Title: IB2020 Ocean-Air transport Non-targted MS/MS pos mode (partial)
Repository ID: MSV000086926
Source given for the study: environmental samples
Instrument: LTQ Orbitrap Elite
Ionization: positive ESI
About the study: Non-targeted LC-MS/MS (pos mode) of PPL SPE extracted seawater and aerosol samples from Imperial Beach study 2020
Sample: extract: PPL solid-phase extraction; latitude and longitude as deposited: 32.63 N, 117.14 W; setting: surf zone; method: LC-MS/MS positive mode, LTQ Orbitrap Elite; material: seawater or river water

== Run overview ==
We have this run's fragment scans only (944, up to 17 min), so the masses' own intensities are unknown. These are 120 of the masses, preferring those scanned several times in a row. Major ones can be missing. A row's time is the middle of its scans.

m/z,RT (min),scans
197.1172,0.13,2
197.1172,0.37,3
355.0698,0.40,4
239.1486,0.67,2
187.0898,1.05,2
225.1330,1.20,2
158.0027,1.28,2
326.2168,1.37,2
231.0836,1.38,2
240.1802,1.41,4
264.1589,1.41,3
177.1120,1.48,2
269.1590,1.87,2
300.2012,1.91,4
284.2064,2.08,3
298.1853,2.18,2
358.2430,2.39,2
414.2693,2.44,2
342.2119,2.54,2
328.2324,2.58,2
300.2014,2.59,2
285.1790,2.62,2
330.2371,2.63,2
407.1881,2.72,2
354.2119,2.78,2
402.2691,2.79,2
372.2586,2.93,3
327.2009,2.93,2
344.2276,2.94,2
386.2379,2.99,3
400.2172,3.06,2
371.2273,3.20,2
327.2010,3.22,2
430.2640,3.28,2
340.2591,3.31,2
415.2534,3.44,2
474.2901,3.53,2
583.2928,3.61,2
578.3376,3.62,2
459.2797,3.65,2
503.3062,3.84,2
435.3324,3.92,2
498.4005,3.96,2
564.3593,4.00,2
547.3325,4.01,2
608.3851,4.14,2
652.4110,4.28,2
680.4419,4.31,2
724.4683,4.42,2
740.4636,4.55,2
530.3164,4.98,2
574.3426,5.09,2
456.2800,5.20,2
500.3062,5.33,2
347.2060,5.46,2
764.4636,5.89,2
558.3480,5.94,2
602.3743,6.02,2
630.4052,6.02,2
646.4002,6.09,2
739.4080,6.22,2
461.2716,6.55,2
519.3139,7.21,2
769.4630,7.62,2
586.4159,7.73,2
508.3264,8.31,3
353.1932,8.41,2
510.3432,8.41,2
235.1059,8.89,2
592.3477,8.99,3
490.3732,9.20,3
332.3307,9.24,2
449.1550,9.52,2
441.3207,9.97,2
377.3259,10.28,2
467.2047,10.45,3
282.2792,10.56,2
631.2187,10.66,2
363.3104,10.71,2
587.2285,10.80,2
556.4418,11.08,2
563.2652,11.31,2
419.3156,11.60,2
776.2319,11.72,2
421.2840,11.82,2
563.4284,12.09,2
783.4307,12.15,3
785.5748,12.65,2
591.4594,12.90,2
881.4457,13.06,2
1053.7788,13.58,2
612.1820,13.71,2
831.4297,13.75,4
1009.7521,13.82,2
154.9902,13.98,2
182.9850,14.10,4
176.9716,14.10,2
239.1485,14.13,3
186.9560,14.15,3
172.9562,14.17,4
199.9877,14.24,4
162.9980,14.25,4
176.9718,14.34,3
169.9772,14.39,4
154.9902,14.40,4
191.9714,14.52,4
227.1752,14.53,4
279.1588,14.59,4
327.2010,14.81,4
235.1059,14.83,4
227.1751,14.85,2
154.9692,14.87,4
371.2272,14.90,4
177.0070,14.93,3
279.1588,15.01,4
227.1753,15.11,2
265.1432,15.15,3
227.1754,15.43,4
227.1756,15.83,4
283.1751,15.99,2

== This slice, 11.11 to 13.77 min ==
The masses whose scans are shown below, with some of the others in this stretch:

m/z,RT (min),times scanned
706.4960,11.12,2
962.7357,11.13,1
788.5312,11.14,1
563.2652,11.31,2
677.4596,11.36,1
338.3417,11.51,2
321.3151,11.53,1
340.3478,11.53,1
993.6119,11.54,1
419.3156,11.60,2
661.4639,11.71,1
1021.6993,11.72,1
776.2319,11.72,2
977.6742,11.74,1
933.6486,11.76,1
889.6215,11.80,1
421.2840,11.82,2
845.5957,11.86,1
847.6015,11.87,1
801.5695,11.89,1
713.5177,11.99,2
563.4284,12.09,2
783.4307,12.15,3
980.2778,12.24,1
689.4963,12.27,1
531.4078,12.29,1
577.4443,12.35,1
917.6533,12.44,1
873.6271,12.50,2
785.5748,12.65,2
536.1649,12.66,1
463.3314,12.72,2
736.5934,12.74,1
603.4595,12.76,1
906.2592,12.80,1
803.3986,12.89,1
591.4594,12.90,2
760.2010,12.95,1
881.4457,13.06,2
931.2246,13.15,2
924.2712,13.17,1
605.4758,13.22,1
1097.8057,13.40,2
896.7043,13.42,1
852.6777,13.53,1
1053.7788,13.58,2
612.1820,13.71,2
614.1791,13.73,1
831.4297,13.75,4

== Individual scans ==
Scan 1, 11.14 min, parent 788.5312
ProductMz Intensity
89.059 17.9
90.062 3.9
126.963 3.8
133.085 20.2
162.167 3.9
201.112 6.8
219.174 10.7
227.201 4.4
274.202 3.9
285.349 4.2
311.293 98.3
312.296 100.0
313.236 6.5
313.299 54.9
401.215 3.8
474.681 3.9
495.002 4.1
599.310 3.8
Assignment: By mass alone: 133.085 C6H13O3+, 89.059 C4H9O2+. Commonly read as 133.085 (polyethylene glycol unit), 89.059 (polyethylene glycol unit), though other structures fit. Formula: undetermined. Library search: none.

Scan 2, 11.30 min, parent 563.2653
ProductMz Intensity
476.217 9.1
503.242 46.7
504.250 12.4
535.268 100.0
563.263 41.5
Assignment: Ion formula probably C34H35N4O4+. Likely class: Tetrapyrroles and derivatives.
Peak assignments:
- 503.242 = C32H31N4O2+
- 535.268 = C33H35N4O3+
- 563.263 = precursor
Possible structures for C34H34N4O4 [M+H]+ (probability):
- C=CC1=C(C)c2cc3[nH]c(cc4nc(cc5[nH]c(cc1n2)c(C)c5CCC(=O)O)C(CCOC=O)=C4C)c(C)c3C=C: 0.20
- something else: 0.80

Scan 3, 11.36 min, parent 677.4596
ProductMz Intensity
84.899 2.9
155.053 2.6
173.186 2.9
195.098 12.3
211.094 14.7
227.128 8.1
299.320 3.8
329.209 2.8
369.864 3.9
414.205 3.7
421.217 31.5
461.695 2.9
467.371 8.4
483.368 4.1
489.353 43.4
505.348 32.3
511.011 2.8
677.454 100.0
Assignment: Ion formula probably C37H66NaO9+.
Peak assignments:
- 155.053 = C4H11O6+
- 195.098 = C9H16NaO3+
- 211.094 = C9H16NaO4+
- 329.209 = C21H29O3+
- 421.217 = C21H34NaO7+
- 467.371 = C28H51O5+
- 489.353 = C28H50NaO5+
- 677.454 = precursor

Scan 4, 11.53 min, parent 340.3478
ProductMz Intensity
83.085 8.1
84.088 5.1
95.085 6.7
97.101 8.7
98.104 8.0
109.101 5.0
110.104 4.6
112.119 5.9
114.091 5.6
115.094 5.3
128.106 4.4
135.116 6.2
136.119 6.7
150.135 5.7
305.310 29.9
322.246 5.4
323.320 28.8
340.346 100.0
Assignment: Mass differences fit NH3 to 323.320, H2O + NH3 to 305.310. By mass alone: 135.116 C10H15+, 128.106 C7H14NO+, 114.091 C6H12NO+, 109.101 C8H13+, 97.101 C7H13+, 95.085 C7H11+, 83.085 C6H11+. Formula: undetermined. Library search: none.

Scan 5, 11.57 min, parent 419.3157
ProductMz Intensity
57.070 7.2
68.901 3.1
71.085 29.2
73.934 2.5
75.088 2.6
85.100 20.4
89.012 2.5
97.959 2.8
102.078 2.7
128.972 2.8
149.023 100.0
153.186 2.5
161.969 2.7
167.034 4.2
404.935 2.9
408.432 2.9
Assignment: Candidate ion formulas, none certain: C26H43O4+ 0.86. Top candidate: [M+H]+ of C26H42O4. Assuming C26H43O4+: assigned product ions: 167.034 C8H7O4+, 149.023 C8H5O3+, 85.100 C6H13+, 71.085 C5H11+, 57.070 C4H9+. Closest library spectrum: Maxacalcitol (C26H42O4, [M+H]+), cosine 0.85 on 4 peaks; too weak to name it.

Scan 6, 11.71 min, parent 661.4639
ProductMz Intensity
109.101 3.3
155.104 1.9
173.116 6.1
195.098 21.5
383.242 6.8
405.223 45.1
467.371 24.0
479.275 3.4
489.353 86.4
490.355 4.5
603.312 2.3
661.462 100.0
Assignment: Ion formula probably C37H66NaO8+.
Peak assignments:
- 173.116 = C9H17O3+
- 195.098 = C9H16NaO3+
- 383.242 = C21H35O6+
- 405.223 = C21H34NaO6+
- 467.371 = C28H51O5+
- 489.353 = C28H50NaO5+
- 661.462 = precursor

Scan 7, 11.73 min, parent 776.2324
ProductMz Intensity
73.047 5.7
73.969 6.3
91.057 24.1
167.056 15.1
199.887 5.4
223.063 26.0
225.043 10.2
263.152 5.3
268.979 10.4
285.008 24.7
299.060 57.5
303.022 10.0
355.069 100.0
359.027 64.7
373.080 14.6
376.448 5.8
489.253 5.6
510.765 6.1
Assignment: Likely siloxane background ion.

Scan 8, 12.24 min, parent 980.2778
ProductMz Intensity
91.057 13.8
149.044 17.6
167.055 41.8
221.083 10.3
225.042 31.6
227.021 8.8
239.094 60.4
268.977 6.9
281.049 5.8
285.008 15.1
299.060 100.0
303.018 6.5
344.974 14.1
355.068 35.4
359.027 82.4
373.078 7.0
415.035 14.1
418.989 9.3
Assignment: Likely siloxane background ion.

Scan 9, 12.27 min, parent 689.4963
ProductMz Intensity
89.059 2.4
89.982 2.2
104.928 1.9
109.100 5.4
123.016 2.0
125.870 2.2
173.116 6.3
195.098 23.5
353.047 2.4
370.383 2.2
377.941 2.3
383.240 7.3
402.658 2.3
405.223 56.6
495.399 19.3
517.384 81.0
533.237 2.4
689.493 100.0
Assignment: Ion formula probably C39H70NaO8+.
Peak assignments:
- 109.100 = C8H13+
- 173.116 = C9H17O3+
- 195.098 = C9H16NaO3+
- 405.223 = C21H34NaO6+
- 495.399 = C28H56NaO5+
- 517.384 = C30H54NaO5+
- 689.493 = precursor

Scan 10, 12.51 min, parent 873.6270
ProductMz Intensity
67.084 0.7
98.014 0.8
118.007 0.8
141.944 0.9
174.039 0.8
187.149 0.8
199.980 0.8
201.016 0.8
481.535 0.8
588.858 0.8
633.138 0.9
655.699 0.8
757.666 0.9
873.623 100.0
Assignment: The ion is C46H90NaO13+. This ion alone may not settle the call.

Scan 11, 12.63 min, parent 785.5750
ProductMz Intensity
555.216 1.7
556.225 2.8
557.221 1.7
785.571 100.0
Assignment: The ion is C42H82NaO11+. This ion alone may not settle the call.

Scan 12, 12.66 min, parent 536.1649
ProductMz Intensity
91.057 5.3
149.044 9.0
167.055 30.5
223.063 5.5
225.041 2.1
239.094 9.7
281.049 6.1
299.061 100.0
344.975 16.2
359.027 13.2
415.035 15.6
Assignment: Likely siloxane background ion.

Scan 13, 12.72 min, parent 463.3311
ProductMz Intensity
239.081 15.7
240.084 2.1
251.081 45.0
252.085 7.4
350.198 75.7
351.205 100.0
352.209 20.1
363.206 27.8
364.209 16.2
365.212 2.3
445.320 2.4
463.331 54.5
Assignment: Tentatively 1,4-bis(octylamino)anthracene-9,10-dione, CCCCCCCCNc1ccc(NCCCCCCCC)c2c1C(=O)c1ccccc1C2=O or a related isomer (C30H42N2O2, [M+H]+). Likely class: Anthracenes.
Peak assignments:
- 239.081 = C14H11N2O2+
- 251.081 = C15H11N2O2+
- 350.198 = C22H26N2O2+•
- 351.205 = C22H27N2O2+
- 363.206 = C23H27N2O2+
- 463.331 = precursor
Possible structures for C30H42N2O2 [M+H]+ (probability):
- 1,4-bis(octylamino)anthracene-9,10-dione, CCCCCCCCNc1ccc(NCCCCCCCC)c2c1C(=O)c1ccccc1C2=O: 0.26
- 1,4-bis(2-ethylhexylamino)anthracene-9,10-dione, CCCCC(CC)CNc1ccc(NCC(CC)CCCC)c2c1C(=O)c1ccccc1C2=O: 0.26
- something else: 0.48

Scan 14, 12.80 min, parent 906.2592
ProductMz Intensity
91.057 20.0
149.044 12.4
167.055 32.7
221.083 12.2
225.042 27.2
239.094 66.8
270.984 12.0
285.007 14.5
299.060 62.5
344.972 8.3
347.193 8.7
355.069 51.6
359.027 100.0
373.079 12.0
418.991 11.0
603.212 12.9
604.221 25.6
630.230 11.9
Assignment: Likely siloxane background ion.

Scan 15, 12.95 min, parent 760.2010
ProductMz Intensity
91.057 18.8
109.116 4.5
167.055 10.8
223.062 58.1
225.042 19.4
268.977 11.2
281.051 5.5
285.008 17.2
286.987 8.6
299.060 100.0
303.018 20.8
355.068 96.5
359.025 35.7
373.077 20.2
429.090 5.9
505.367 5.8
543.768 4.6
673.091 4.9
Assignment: Likely siloxane background ion.

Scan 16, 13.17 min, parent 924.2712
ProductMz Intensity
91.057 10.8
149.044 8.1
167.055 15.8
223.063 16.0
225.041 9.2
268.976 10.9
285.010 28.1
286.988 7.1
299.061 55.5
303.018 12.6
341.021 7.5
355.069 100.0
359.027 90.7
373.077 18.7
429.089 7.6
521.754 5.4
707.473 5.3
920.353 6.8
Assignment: Likely siloxane background ion.

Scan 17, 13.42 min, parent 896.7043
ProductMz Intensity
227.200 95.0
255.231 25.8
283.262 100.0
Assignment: Likely CCCCCCCCCCCCCCCC(=O)OCCOCCOCCOCCOCCOCCOCCOCCOCCOCCOC(=O)CCCCCCCCCCC or a close isomer (C48H94O13, [M+NH4]+). Likely class: Glycerolipids.
Peak assignments:
- 227.200 = C14H27O2+
- 255.231 = C16H31O2+
- 283.262 = C18H35O2+

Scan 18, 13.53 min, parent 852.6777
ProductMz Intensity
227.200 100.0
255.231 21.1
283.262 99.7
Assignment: Likely CCCCCCCCCCCCCCCC(=O)OCCOCCOCCOCCOCCOCCOCCOCCOCCOC(=O)CCCCCCCCCCC or a close isomer (C46H90O12, [M+NH4]+).
Peak assignments:
- 227.200 = C14H27O2+
- 255.231 = C16H31O2+
- 283.262 = C18H35O2+

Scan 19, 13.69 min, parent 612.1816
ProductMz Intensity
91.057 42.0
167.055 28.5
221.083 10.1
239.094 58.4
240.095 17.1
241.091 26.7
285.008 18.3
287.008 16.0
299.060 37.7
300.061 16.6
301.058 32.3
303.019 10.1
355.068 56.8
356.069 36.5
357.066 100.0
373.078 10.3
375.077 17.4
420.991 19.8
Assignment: Formula: undetermined. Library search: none.

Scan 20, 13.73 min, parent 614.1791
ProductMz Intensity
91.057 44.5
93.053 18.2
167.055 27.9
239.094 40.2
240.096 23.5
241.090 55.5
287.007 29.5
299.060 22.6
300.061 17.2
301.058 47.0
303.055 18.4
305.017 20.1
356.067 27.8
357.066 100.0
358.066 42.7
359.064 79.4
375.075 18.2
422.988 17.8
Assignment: Formula: undetermined. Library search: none.

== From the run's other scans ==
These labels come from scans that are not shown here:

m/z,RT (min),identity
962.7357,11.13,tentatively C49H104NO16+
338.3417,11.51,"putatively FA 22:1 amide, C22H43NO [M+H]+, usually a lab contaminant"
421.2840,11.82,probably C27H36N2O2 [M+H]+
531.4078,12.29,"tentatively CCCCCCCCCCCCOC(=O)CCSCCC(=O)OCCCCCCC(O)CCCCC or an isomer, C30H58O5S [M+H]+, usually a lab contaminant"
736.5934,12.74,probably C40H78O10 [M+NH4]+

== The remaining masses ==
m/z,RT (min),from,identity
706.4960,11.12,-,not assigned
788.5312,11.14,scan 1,not assigned
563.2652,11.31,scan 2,tentatively C34H35N4O4+
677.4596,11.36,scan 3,tentatively C37H66NaO9+
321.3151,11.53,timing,"probably [M+H-NH3]+ of the molecule that gives 338.3417 (putatively FA 22:1 amide), usually a lab contaminant"
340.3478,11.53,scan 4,not assigned
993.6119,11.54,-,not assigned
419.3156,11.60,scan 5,not assigned
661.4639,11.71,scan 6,tentatively C37H66NaO8+
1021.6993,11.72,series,"likely an ethoxylated polymer, in a series 44.026 Da apart in neutral mass"
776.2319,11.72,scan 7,probably a siloxane background ion
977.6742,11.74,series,"likely an ethoxylated polymer, in a series 44.026 Da apart in neutral mass"
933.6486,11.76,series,"likely an ethoxylated polymer, in a series 44.026 Da apart in neutral mass"
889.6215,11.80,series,"likely an ethoxylated polymer, in a series 44.026 Da apart in neutral mass"
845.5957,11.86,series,"likely an ethoxylated polymer, in a series 44.026 Da apart in neutral mass"
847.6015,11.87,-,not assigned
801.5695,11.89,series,"likely an ethoxylated polymer, in a series 44.026 Da apart in neutral mass"
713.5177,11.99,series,"likely an ethoxylated polymer, in a series 44.026 Da apart in neutral mass"
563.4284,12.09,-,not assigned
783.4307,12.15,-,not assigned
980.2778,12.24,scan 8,probably a siloxane background ion
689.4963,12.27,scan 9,tentatively C39H70NaO8+
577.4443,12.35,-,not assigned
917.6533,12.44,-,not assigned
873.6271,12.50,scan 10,probably C46H90NaO13+
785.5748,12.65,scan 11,probably C42H82NaO11+
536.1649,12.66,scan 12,probably a siloxane background ion
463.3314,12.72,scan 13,"tentatively 1,4-bis(octylamino)anthracene-9,10-dione or an isomer, C30H42N2O2 [M+H]+, usually a lab contaminant"
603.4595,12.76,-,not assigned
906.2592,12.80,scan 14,probably a siloxane background ion
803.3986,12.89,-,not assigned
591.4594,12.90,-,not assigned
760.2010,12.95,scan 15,probably a siloxane background ion
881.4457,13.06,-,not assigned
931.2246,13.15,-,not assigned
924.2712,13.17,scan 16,probably a siloxane background ion
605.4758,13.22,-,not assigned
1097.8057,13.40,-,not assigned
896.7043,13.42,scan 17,"likely CCCCCCCCCCCCCCCC(=O)OCCOCCOCCOCCOCCOCCOCCOCCOCCOCCOC(=O)CCCCCCCCCCC or an isomer, C48H94O13 [M+NH4]+, usually a lab contaminant"
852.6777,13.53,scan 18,"likely CCCCCCCCCCCCCCCC(=O)OCCOCCOCCOCCOCCOCCOCCOCCOCCOC(=O)CCCCCCCCCCC or an isomer, C46H90O12 [M+NH4]+, usually a lab contaminant"
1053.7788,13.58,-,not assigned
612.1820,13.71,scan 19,not assigned
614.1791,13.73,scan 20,not assigned
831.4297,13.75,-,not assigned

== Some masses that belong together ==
- At 11.51 min, 2 masses probably come from one molecule, putatively FA 22:1 amide (C22H43NO), usually a lab contaminant: 338.3417 [M+H]+ and 321.3151 [M+H-NH3]+.